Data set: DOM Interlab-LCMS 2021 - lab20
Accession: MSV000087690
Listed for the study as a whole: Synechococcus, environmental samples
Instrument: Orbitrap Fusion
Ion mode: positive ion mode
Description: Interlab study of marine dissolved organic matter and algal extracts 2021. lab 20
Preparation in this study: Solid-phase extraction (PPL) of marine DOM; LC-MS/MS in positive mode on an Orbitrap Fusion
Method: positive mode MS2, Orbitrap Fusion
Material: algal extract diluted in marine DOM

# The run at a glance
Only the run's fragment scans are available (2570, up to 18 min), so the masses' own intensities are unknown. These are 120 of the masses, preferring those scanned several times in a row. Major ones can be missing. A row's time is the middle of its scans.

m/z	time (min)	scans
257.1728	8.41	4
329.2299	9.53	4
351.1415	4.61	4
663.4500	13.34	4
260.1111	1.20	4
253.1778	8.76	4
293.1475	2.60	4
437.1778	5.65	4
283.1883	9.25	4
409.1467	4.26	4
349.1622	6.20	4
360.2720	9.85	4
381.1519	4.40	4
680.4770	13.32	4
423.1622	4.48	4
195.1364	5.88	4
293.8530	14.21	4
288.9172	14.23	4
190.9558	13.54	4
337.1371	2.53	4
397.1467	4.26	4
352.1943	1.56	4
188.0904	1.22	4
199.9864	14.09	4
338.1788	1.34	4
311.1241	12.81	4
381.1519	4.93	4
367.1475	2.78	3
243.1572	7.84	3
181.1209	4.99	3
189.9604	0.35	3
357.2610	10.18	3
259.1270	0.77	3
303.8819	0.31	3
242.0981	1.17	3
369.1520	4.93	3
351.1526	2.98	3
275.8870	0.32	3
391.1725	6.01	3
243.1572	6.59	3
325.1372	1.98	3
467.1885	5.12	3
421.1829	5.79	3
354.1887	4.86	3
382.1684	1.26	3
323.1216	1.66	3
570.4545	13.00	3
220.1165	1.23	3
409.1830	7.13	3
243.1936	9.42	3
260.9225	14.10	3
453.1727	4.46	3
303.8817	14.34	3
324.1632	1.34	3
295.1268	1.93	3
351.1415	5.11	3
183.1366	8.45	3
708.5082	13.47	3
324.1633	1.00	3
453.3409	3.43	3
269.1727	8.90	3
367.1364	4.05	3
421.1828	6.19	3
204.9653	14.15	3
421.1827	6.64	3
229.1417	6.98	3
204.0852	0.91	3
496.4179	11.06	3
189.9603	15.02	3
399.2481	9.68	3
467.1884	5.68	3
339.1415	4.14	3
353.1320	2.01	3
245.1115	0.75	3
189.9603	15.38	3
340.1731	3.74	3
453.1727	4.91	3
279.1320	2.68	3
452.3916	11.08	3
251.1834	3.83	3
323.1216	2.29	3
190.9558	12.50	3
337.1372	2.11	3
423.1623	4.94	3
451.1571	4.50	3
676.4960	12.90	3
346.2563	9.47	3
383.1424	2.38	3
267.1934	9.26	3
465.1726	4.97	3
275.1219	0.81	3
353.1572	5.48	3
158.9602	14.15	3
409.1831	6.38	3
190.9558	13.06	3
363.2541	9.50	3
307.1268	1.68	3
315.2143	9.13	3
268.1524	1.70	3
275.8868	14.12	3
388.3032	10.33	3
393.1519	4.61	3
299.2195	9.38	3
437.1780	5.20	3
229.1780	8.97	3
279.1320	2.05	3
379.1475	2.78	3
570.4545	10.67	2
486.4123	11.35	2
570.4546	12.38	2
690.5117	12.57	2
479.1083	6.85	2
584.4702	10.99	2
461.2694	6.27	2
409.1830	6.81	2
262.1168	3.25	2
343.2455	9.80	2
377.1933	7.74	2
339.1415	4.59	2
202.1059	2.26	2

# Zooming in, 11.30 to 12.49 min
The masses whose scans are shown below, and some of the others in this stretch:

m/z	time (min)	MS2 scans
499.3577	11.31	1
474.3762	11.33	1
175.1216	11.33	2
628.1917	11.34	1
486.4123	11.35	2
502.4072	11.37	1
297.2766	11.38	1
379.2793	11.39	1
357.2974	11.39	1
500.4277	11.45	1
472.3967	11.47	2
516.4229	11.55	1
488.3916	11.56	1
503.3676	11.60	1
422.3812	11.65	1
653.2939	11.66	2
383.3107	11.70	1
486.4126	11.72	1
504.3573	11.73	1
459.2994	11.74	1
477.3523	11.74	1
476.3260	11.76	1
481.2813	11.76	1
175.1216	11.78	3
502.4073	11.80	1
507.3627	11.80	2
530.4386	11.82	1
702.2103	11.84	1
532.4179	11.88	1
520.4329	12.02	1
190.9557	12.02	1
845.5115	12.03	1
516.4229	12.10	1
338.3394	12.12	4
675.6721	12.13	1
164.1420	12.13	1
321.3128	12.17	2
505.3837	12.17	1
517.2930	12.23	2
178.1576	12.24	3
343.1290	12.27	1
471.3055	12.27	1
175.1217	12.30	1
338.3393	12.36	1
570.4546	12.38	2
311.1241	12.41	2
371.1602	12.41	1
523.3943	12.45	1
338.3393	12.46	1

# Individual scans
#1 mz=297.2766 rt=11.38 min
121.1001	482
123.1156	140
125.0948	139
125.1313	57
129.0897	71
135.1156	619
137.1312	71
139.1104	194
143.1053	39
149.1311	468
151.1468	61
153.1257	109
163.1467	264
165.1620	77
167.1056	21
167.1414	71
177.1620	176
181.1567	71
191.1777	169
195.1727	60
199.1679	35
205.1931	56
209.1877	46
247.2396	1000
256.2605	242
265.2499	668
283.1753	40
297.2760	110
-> Composition C19H37O2+; not identified further. Estimated probability 1.00. Class: Fatty Acyls.
Fragment ions:
  121.1001 C9H13+
  123.1156 C9H15+ (loss of C10H22O2)
  125.0948 C8H13O+ (loss of C11H24O)
  125.1313 C9H17+ (loss of C10H20O2)
  129.0897 C7H13O2+ (loss of C12H24)
  135.1156 C10H15+
  137.1312 C10H17+ (loss of C9H20O2)
  139.1104 C9H15O+ (loss of C10H22O)
  149.1311 C11H17+
  151.1468 C11H19+ (loss of C8H18O2)
  153.1257 C10H17O+ (loss of C9H20O)
  163.1467 C12H19+
  165.1620 C12H21+ (loss of C7H16O2)
  167.1414 C11H19O+ (loss of C8H18O)
  181.1567 C12H21O+ (loss of C7H16O)
  195.1727 C13H23O+ (loss of C6H14O)
  209.1877 C14H25O+ (loss of C5H12O)
  247.2396 C18H31+
  265.2499 C18H33O+ (loss of CH4O)
  297.2760 C19H37O2+ (precursor)

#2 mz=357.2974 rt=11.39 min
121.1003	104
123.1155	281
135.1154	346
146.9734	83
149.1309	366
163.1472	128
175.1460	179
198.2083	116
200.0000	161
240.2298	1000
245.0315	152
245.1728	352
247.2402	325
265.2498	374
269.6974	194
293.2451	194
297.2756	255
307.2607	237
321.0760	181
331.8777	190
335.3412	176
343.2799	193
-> Ion C21H41O4+, likely [M+H]+ of C21H40O4; structure open. Estimated probability 0.78.
Fragment ions:
  121.1003 C9H13+
  123.1155 C9H15+
  135.1154 C10H15+
  149.1309 C11H17+
  163.1472 C12H19+
  175.1460 C13H19+
  245.1728 C13H25O4+ (loss of C8H16)
  247.2402 C18H31+
  265.2498 C18H33O+ (loss of C3H8O3)
  293.2451 C19H33O2+
  297.2756 C19H37O2+ (loss of C2H4O2)
  307.2607 C20H35O2+

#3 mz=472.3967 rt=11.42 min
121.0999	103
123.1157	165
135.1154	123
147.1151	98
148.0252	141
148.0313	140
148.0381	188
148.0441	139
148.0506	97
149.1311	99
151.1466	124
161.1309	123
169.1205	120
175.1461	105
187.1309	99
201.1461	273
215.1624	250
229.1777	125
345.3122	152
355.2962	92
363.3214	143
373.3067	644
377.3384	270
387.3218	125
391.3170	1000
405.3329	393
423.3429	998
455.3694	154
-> Ion C27H54NO5+, likely [M+NH4]+ of C27H50O5; structure open. Estimated probability 0.94.
Fragment ions:
  121.0999 C9H13+
  123.1157 C9H15+
  135.1154 C10H15+
  147.1151 C11H15+
  149.1311 C11H17+
  151.1466 C11H19+
  161.1309 C12H17+
  169.1205 C10H17O2+
  175.1461 C13H19+
  187.1309 C10H19O3+
  201.1461 C11H21O3+
  215.1624 C12H23O3+
  229.1777 C13H25O3+
  345.3122 C24H41O+
  355.2962 C25H39O+
  363.3214 C24H43O2+
  373.3067 C25H41O2+
  377.3384 C25H45O2+
  387.3218 C26H43O2+
  391.3170 C25H43O3+
  405.3329 C26H45O3+
  423.3429 C26H47O4+
  455.3694 C27H51O5+ (loss of NH3)

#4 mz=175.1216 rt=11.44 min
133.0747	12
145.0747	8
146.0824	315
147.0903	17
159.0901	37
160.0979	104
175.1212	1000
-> Ion C11H15N2+, likely [M+H]+ of C11H14N2; structure open. Estimated probability 0.91.
Fragment ions:
  146.0824 C9H10N2+•
  147.0903 C9H11N2+ (loss of C2H4)
  159.0901 C10H11N2+ (loss of CH4)
  160.0979 C10H12N2+•
  175.1212 C11H15N2+ (precursor)
Ranked candidates:
  6-methyl-2-propyl-1H-benzimidazole, CCCc1nc2ccc(C)cc2[nH]1 as [M+H]+: 19%
  1-ethyl-2,3-dimethylbenzimidazol-3-ium, CCn1c(C)[n+](C)c2ccccc21 as [M]+: 3%
  not listed: 78%

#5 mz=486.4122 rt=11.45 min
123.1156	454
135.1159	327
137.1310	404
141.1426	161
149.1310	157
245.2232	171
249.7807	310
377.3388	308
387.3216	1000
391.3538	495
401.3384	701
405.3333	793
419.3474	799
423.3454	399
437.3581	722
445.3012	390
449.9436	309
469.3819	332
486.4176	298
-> Tentative composition C28H56NO5+. Estimated probability 0.53.
Fragment ions:
  123.1156 C9H15+
  135.1159 C10H15+
  137.1310 C10H17+
  149.1310 C11H17+
  245.2232 C18H29+
  377.3388 C25H45O2+
  387.3216 C26H43O2+
  391.3538 C26H47O2+
  401.3384 C27H45O2+
  405.3333 C26H45O3+
  419.3474 C27H47O3+
  437.3581 C27H49O4+

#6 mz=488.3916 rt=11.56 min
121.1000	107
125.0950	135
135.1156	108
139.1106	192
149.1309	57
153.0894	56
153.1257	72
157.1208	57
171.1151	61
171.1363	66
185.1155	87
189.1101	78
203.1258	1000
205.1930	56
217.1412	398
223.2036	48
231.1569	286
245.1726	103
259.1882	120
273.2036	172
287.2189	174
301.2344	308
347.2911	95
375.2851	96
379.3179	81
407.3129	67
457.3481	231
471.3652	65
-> Ion C27H54NO6+, likely [M+NH4]+ of C27H50O6; structure open. Estimated probability 0.88.
Fragment ions:
  121.1000 C9H13+
  125.0950 C8H13O+
  135.1156 C10H15+
  139.1106 C9H15O+
  149.1309 C11H17+
  153.0894 C9H13O2+
  153.1257 C10H17O+
  157.1208 C9H17O2+
  171.1151 C13H15+
  171.1363 C10H19O2+
  185.1155 C10H17O3+
  189.1101 C9H17O4+
  203.1258 C10H19O4+
  205.1930 C15H25+
  217.1412 C11H21O4+
  223.2036 C15H27O+
  231.1569 C12H23O4+
  245.1726 C13H25O4+
  259.1882 C14H27O4+
  273.2036 C15H29O4+
  287.2189 C16H31O4+
  301.2344 C17H33O4+ (loss of C10H21NO2)
  375.2851 C24H39O3+
  379.3179 C24H43O3+
  407.3129 C25H43O4+
  457.3481 C26H49O6+ (loss of CH5N)
  471.3652 C27H51O6+ (loss of NH3)

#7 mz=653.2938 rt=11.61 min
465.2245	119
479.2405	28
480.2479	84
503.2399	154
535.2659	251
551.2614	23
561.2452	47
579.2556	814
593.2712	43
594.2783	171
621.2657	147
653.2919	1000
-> Ion C37H41N4O7+, likely [M+H]+ of C37H40N4O7; structure open. Estimated probability 0.96. Class: Tetrapyrroles and derivatives.
Fragment ions:
  465.2245 C29H29N4O2+ (loss of C8H12O5)
  503.2399 C32H31N4O2+ (loss of C5H10O5)
  535.2659 C33H35N4O3+ (loss of C4H6O4)
  561.2452 C34H33N4O4+ (loss of C3H8O3)
  579.2556 C34H35N4O5+ (loss of C3H6O2)
  593.2712 C35H37N4O5+ (loss of C2H4O2)
  621.2657 C36H37N4O6+ (loss of CH4O)
  653.2919 C37H41N4O7+ (precursor)
Ranked candidates for C37H40N4O7 [M+H]+:
  C=Cc1c(C)c2cc3nc(c4c5nc(cc6[nH]c(cc1[nH]2)c(C)c6CC)C(C)=C5C(=O)OC4(OC)C(=O)OC)C(CCC(=O)OC)C3C: 30%
  C=Cc1c2[nH]c(c1C)C=C1N=C(C(=C(O)C(=O)OC)C3=NC(=CC4=NC(=C2)C(C)=C4CC)C(C)=C3C(=O)OC)C(CCC(=O)OC)C1C: 24%
  CCC1=C(C=O)c2cc3[nH]c(cc4nc(c5c6[nH]c(cc1n2)c(C)c6C(=O)C5(OC)C(=O)OC)C(CCC(=O)OC)C4C)c(C)c3CC (in silico): 3%
  not listed: 43%

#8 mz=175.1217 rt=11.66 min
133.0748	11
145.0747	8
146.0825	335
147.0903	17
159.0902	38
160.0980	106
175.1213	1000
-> Ion C11H15N2+, likely [M+H]+ of C11H14N2; structure open. Estimated probability 0.91.
Fragment ions:
  146.0825 C9H10N2+•
  147.0903 C9H11N2+ (loss of C2H4)
  159.0902 C10H11N2+ (loss of CH4)
  160.0980 C10H12N2+•
  175.1213 C11H15N2+ (precursor)
Ranked candidates:
  6-methyl-2-propyl-1H-benzimidazole, CCCc1nc2ccc(C)cc2[nH]1 as [M+H]+: 19%
  1-ethyl-2,3-dimethylbenzimidazol-3-ium, CCn1c(C)[n+](C)c2ccccc21 as [M]+: 3%
  not listed: 78%

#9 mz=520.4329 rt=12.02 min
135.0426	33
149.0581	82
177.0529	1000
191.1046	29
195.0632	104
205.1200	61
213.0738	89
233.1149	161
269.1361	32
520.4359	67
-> Ion C32H58NO4+, likely [M+NH4]+ of C32H54O4; structure open. Estimated probability 0.91.
Fragment ions:
  149.0581 C9H9O2+
  177.0529 C10H9O3+
  195.0632 C10H11O4+
  205.1200 C13H17O2+
  233.1149 C14H17O3+
  520.4359 C32H58NO4+ (precursor)

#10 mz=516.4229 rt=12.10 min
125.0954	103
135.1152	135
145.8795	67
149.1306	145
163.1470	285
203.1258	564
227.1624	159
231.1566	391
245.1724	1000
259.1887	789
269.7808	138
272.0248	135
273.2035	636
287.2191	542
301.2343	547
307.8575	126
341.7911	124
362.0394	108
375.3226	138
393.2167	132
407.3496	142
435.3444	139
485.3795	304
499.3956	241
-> Precursor loses NH3 to 499.3956, CH5N to 485.3795. Tentative formulas, best first: C29H58NO6+, score 0.78. Top candidate: [M+NH4]+ of C29H54O6. If C29H58NO6+: assigned product ions: 499.3956 C29H55O6+, 485.3795 C28H53O6+, 301.2343 C17H33O4+, 287.2191 C16H31O4+, 273.2035 C15H29O4+, 259.1887 C14H27O4+, 245.1724 C13H25O4+, 231.1566 C12H23O4+, 227.1624 C13H23O3+, 203.1258 C10H19O4+, 163.1470 C12H19+, 149.1306 C11H17+, 135.1152 C10H15+, 125.0954 C8H13O+.

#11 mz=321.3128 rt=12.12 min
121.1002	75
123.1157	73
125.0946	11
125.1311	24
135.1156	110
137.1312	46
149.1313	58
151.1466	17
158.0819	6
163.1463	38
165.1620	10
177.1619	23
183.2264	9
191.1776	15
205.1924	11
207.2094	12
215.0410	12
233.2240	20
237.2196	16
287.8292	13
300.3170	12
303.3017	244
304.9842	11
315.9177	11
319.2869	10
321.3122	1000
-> Composition C22H41O+; not identified further. Estimated probability 0.99.
Fragment ions:
  121.1002 C9H13+
  123.1157 C9H15+ (loss of C13H26O)
  125.0946 C8H13O+ (loss of C14H28)
  125.1311 C9H17+ (loss of C13H24O)
  135.1156 C10H15+ (loss of C12H26O)
  137.1312 C10H17+ (loss of C12H24O)
  149.1313 C11H17+ (loss of C11H24O)
  151.1466 C11H19+ (loss of C11H22O)
  163.1463 C12H19+ (loss of C10H22O)
  165.1620 C12H21+ (loss of C10H20O)
  177.1619 C13H21+ (loss of C9H20O)
  191.1776 C14H23+ (loss of C8H18O)
  205.1924 C15H25+ (loss of C7H16O)
  207.2094 C15H27+ (loss of C7H14O)
  233.2240 C17H29+ (loss of C5H12O)
  237.2196 C16H29O+ (loss of C6H12)
  303.3017 C22H39+ (loss of H2O)
  321.3122 C22H41O+ (precursor)

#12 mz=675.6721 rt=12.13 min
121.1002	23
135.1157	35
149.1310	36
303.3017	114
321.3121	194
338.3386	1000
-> Composition C44H87N2O2+; not identified further. Estimated probability 0.98.
Fragment ions:
  303.3017 C22H39+
  321.3121 C22H41O+
  338.3386 C22H44NO+

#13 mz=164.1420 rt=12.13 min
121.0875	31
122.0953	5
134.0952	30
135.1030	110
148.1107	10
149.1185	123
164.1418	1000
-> Ion C11H18N+, likely [M+H]+ of C11H17N; structure open. Estimated probability 0.97. Class: Pyridines and derivatives.
Fragment ions:
  121.0875 C8H11N+•
  122.0953 C8H12N+ (loss of C3H6)
  134.0952 C9H12N+ (loss of C2H6)
  135.1030 C9H13N+•
  148.1107 C10H14N+ (loss of CH4)
  149.1185 C10H15N+•
  164.1418 C11H18N+ (precursor)

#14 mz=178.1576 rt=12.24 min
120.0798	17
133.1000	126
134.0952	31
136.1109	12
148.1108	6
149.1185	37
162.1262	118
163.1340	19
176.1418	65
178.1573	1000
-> Ion C12H20N+, likely [M+H]+ of C12H19N; structure open. Estimated probability 0.97. Class: Benzene and substituted derivatives.
Fragment ions:
  120.0798 C8H10N+ (loss of C4H10)
  133.1000 C10H13+ (loss of C2H7N)
  134.0952 C9H12N+ (loss of C3H8)
  136.1109 C9H14N+ (loss of C3H6)
  148.1108 C10H14N+ (loss of C2H6)
  149.1185 C10H15N+•
  162.1262 C11H16N+ (loss of CH4)
  163.1340 C11H17N+•
  178.1573 C12H20N+ (precursor)
Ranked candidates for C12H19N [M+H]+:
  2,6-Diisopropylaniline, CC(C)c1cccc(C(C)C)c1N: 30%
  not listed: 70%

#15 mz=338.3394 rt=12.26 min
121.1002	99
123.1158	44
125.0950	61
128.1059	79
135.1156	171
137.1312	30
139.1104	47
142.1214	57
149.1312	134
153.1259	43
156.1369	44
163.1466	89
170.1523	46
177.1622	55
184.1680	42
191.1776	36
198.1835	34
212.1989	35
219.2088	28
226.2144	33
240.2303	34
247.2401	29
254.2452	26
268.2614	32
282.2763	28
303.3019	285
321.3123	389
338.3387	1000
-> Lipid FA 22:1 amide (C22H43NO, [M+H]+), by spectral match. Class: fatty acid amide.
Fragment ions:
  121.1002 C9H13+
  123.1158 C9H15+
  128.1059 C7H14NO+
  135.1156 C10H15+
  137.1312 C10H17+
  139.1104 C9H15O+ (loss of C13H29N)
  142.1214 C8H16NO+ (loss of C14H28)
  149.1312 C11H17+
  153.1259 C10H17O+ (loss of C12H27N)
  156.1369 C9H18NO+ (loss of C13H26)
  163.1466 C12H19+
  170.1523 C10H20NO+ (loss of C12H24)
  177.1622 C13H21+
  184.1680 C11H22NO+ (loss of C11H22)
  198.1835 C12H24NO+ (loss of C10H20)
  212.1989 C13H26NO+ (loss of C9H18)
  226.2144 C14H28NO+ (loss of C8H16)
  240.2303 C15H30NO+ (loss of C7H14)
  254.2452 C16H32NO+ (loss of C6H12)
  268.2614 C17H34NO+ (loss of C5H10)
  282.2763 C18H36NO+ (loss of C4H8)
  303.3019 C22H39+ (loss of H2O + NH3)
  321.3123 C22H41O+ (loss of NH3)
  338.3387 C22H44NO+ (precursor)

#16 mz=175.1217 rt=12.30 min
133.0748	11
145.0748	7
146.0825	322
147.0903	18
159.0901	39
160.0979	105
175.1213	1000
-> Ion C11H15N2+, likely [M+H]+ of C11H14N2; structure open. Estimated probability 0.91.
Fragment ions:
  146.0825 C9H10N2+•
  147.0903 C9H11N2+ (loss of C2H4)
  159.0901 C10H11N2+ (loss of CH4)
  160.0979 C10H12N2+•
  175.1213 C11H15N2+ (precursor)
Ranked candidates:
  6-methyl-2-propyl-1H-benzimidazole, CCCc1nc2ccc(C)cc2[nH]1 as [M+H]+: 19%
  1-ethyl-2,3-dimethylbenzimidazol-3-ium, CCn1c(C)[n+](C)c2ccccc21 as [M]+: 3%
  not listed: 78%

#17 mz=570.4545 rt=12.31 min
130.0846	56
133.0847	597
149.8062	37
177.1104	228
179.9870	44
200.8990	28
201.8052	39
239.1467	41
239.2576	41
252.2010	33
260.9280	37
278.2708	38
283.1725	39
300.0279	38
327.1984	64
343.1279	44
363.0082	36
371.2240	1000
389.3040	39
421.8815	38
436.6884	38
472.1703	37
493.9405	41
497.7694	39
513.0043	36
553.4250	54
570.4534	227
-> Ion C29H64NO9+, likely [M+NH4]+ of C29H60O9; structure open. Estimated probability 0.91.
Fragment ions:
  133.0847 C6H13O3+
  177.1104 C8H17O4+
  239.1467 C10H23O6+
  327.1984 C14H31O8+
  371.2240 C16H35O9+ (loss of C13H29N)
  553.4250 C29H61O9+ (loss of NH3)
  570.4534 C29H64NO9+ (precursor)
Ranked candidates for C29H60O9 [M+NH4]+:
  CCCCCCCCCCCC(C)OCCOCCOCCOCCOCCOCCOCCOCCO: 23%
  CCCCCCCCCCCCCOCCOCCOCCOCCOCCOCCOCCOCCO: 6%
  CCCCCCC(CCCCCC)OCCOCCOCCOCCOCCOCCOCCOCCO (in silico): 3%
  not listed: 68%

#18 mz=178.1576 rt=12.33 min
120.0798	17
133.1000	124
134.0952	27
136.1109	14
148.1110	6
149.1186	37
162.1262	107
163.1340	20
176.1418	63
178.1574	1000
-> Ion C12H20N+, likely [M+H]+ of C12H19N; structure open. Estimated probability 0.97. Class: Benzene and substituted derivatives.
Fragment ions:
  120.0798 C8H10N+ (loss of C4H10)
  133.1000 C10H13+ (loss of C2H7N)
  134.0952 C9H12N+ (loss of C3H8)
  136.1109 C9H14N+ (loss of C3H6)
  148.1110 C10H14N+ (loss of C2H6)
  149.1186 C10H15N+•
  162.1262 C11H16N+ (loss of CH4)
  163.1340 C11H17N+•
  178.1574 C12H20N+ (precursor)
Ranked candidates for C12H19N [M+H]+:
  2,6-Diisopropylaniline, CC(C)c1cccc(C(C)C)c1N: 30%
  not listed: 70%

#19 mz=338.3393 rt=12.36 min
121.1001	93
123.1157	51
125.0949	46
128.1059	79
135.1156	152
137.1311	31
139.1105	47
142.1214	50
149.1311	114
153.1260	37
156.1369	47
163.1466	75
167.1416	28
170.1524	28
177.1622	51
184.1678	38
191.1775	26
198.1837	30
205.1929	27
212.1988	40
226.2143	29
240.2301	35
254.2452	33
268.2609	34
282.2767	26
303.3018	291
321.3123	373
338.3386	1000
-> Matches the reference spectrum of FA 22:1 amide: C22H43NO, ion [M+H]+.
Fragment ions:
  121.1001 C9H13+
  123.1157 C9H15+
  128.1059 C7H14NO+
  135.1156 C10H15+
  137.1311 C10H17+
  139.1105 C9H15O+ (loss of C13H29N)
  142.1214 C8H16NO+ (loss of C14H28)
  149.1311 C11H17+
  153.1260 C10H17O+ (loss of C12H27N)
  156.1369 C9H18NO+ (loss of C13H26)
  163.1466 C12H19+
  167.1416 C11H19O+ (loss of C11H25N)
  170.1524 C10H20NO+ (loss of C12H24)
  177.1622 C13H21+
  184.1678 C11H22NO+ (loss of C11H22)
  198.1837 C12H24NO+ (loss of C10H20)
  212.1988 C13H26NO+ (loss of C9H18)
  226.2143 C14H28NO+ (loss of C8H16)
  240.2301 C15H30NO+ (loss of C7H14)
  254.2452 C16H32NO+ (loss of C6H12)
  268.2609 C17H34NO+ (loss of C5H10)
  282.2767 C18H36NO+ (loss of C4H8)
  303.3018 C22H39+ (loss of H2O + NH3)
  321.3123 C22H41O+ (loss of NH3)
  338.3386 C22H44NO+ (precursor)

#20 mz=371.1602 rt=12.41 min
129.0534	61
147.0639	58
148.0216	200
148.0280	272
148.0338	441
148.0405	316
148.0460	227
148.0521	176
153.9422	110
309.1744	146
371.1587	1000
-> Low-mass fragments fit 147.0639 C6H11O4+, 129.0534 C6H9O3+.

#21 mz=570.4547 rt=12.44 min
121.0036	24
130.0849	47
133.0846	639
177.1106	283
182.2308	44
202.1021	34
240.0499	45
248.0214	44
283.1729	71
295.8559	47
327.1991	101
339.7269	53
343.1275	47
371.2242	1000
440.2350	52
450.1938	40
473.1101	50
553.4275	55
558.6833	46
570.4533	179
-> Ion C29H64NO9+, likely [M+NH4]+ of C29H60O9; structure open. Estimated probability 0.91.
Fragment ions:
  133.0846 C6H13O3+
  177.1106 C8H17O4+
  283.1729 C12H27O7+
  327.1991 C14H31O8+
  371.2242 C16H35O9+ (loss of C13H29N)
  553.4275 C29H61O9+ (loss of NH3)
  570.4533 C29H64NO9+ (precursor)
Ranked candidates for C29H60O9 [M+NH4]+:
  CCCCCCCCCCCC(C)OCCOCCOCCOCCOCCOCCOCCOCCO: 23%
  CCCCCCCCCCCCCOCCOCCOCCOCCOCCOCCOCCOCCO: 6%
  CCCCCCC(CCCCCC)OCCOCCOCCOCCOCCOCCOCCOCCO (in silico): 3%
  not listed: 68%

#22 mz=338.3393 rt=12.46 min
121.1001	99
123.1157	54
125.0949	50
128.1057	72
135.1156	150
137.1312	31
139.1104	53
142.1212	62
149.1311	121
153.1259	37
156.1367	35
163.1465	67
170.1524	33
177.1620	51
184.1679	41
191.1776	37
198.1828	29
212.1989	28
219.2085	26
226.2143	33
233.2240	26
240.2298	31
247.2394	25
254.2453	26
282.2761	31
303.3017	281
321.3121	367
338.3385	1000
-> [M+H]+ of FA 22:1 amide, C22H43NO; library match, given at the level the spectrum supports.
Fragment ions:
  121.1001 C9H13+
  123.1157 C9H15+
  128.1057 C7H14NO+
  135.1156 C10H15+
  137.1312 C10H17+
  139.1104 C9H15O+ (loss of C13H29N)
  142.1212 C8H16NO+ (loss of C14H28)
  149.1311 C11H17+
  153.1259 C10H17O+ (loss of C12H27N)
  156.1367 C9H18NO+ (loss of C13H26)
  163.1465 C12H19+
  170.1524 C10H20NO+ (loss of C12H24)
  177.1620 C13H21+
  184.1679 C11H22NO+ (loss of C11H22)
  198.1828 C12H24NO+ (loss of C10H20)
  212.1989 C13H26NO+ (loss of C9H18)
  226.2143 C14H28NO+ (loss of C8H16)
  240.2298 C15H30NO+ (loss of C7H14)
  254.2453 C16H32NO+ (loss of C6H12)
  282.2761 C18H36NO+ (loss of C4H8)
  303.3017 C22H39+ (loss of H2O + NH3)
  321.3121 C22H41O+ (loss of NH3)
  338.3385 C22H44NO+ (precursor)

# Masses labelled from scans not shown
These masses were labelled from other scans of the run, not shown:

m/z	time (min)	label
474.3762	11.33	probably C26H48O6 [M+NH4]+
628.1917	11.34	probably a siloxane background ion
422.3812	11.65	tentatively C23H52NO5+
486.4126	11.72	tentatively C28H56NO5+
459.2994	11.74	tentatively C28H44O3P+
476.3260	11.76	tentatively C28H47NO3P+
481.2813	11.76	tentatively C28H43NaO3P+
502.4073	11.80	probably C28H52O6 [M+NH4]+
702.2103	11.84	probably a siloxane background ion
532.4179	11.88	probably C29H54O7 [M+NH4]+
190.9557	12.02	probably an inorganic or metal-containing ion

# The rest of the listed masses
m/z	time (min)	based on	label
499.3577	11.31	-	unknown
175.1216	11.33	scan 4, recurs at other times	probably C11H14N2 [M+H]+ (perhaps background, or a peak's tail)
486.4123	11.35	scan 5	tentatively C28H56NO5+
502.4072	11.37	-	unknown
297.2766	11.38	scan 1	C19H37O2+
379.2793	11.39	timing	probably [M+Na]+ of the molecule that gives 357.2974 (C21H40O4)
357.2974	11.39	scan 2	probably C21H40O4 [M+H]+
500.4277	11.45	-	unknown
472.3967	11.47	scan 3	probably C27H50O5 [M+NH4]+
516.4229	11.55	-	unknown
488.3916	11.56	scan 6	probably C27H50O6 [M+NH4]+
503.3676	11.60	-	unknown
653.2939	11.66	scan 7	probably C37H40N4O7 [M+H]+
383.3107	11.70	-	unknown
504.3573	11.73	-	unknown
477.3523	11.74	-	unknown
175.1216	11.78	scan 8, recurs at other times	probably C11H14N2 [M+H]+ (perhaps background, or a peak's tail)
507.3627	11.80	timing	probably [M+Na]+ of the molecule that gives 502.4073 (C28H52O6)
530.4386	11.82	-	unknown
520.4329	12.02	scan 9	probably C32H54O4 [M+NH4]+
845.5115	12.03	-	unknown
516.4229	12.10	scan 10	unknown
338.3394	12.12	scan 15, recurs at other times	putatively FA 22:1 amide, C22H43NO [M+H]+, usually a lab contaminant (perhaps background, or a peak's tail)
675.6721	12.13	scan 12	C44H87N2O2+
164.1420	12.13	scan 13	probably C11H17N [M+H]+
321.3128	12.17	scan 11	C22H41O+
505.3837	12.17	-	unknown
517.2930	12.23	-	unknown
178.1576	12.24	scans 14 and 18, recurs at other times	probably C12H19N [M+H]+ (perhaps background, or a peak's tail)
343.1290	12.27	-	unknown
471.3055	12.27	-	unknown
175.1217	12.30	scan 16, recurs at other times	probably C11H14N2 [M+H]+ (perhaps background, or a peak's tail)
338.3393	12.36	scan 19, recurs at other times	putatively FA 22:1 amide, C22H43NO [M+H]+, usually a lab contaminant (perhaps background, or a peak's tail)
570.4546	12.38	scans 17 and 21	probably C29H60O9 [M+NH4]+
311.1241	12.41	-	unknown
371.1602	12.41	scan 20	unknown
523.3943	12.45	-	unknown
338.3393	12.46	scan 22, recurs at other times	putatively FA 22:1 amide, C22H43NO [M+H]+, usually a lab contaminant (perhaps background, or a peak's tail)

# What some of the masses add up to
- At 11.39 min, 2 masses probably come from one molecule, C21H40O4: 357.2974 [M+H]+ and 379.2793 [M+Na]+.
- At 11.80 min, 2 masses probably come from one molecule, C28H52O6: 502.4073 [M+NH4]+ and 507.3627 [M+Na]+.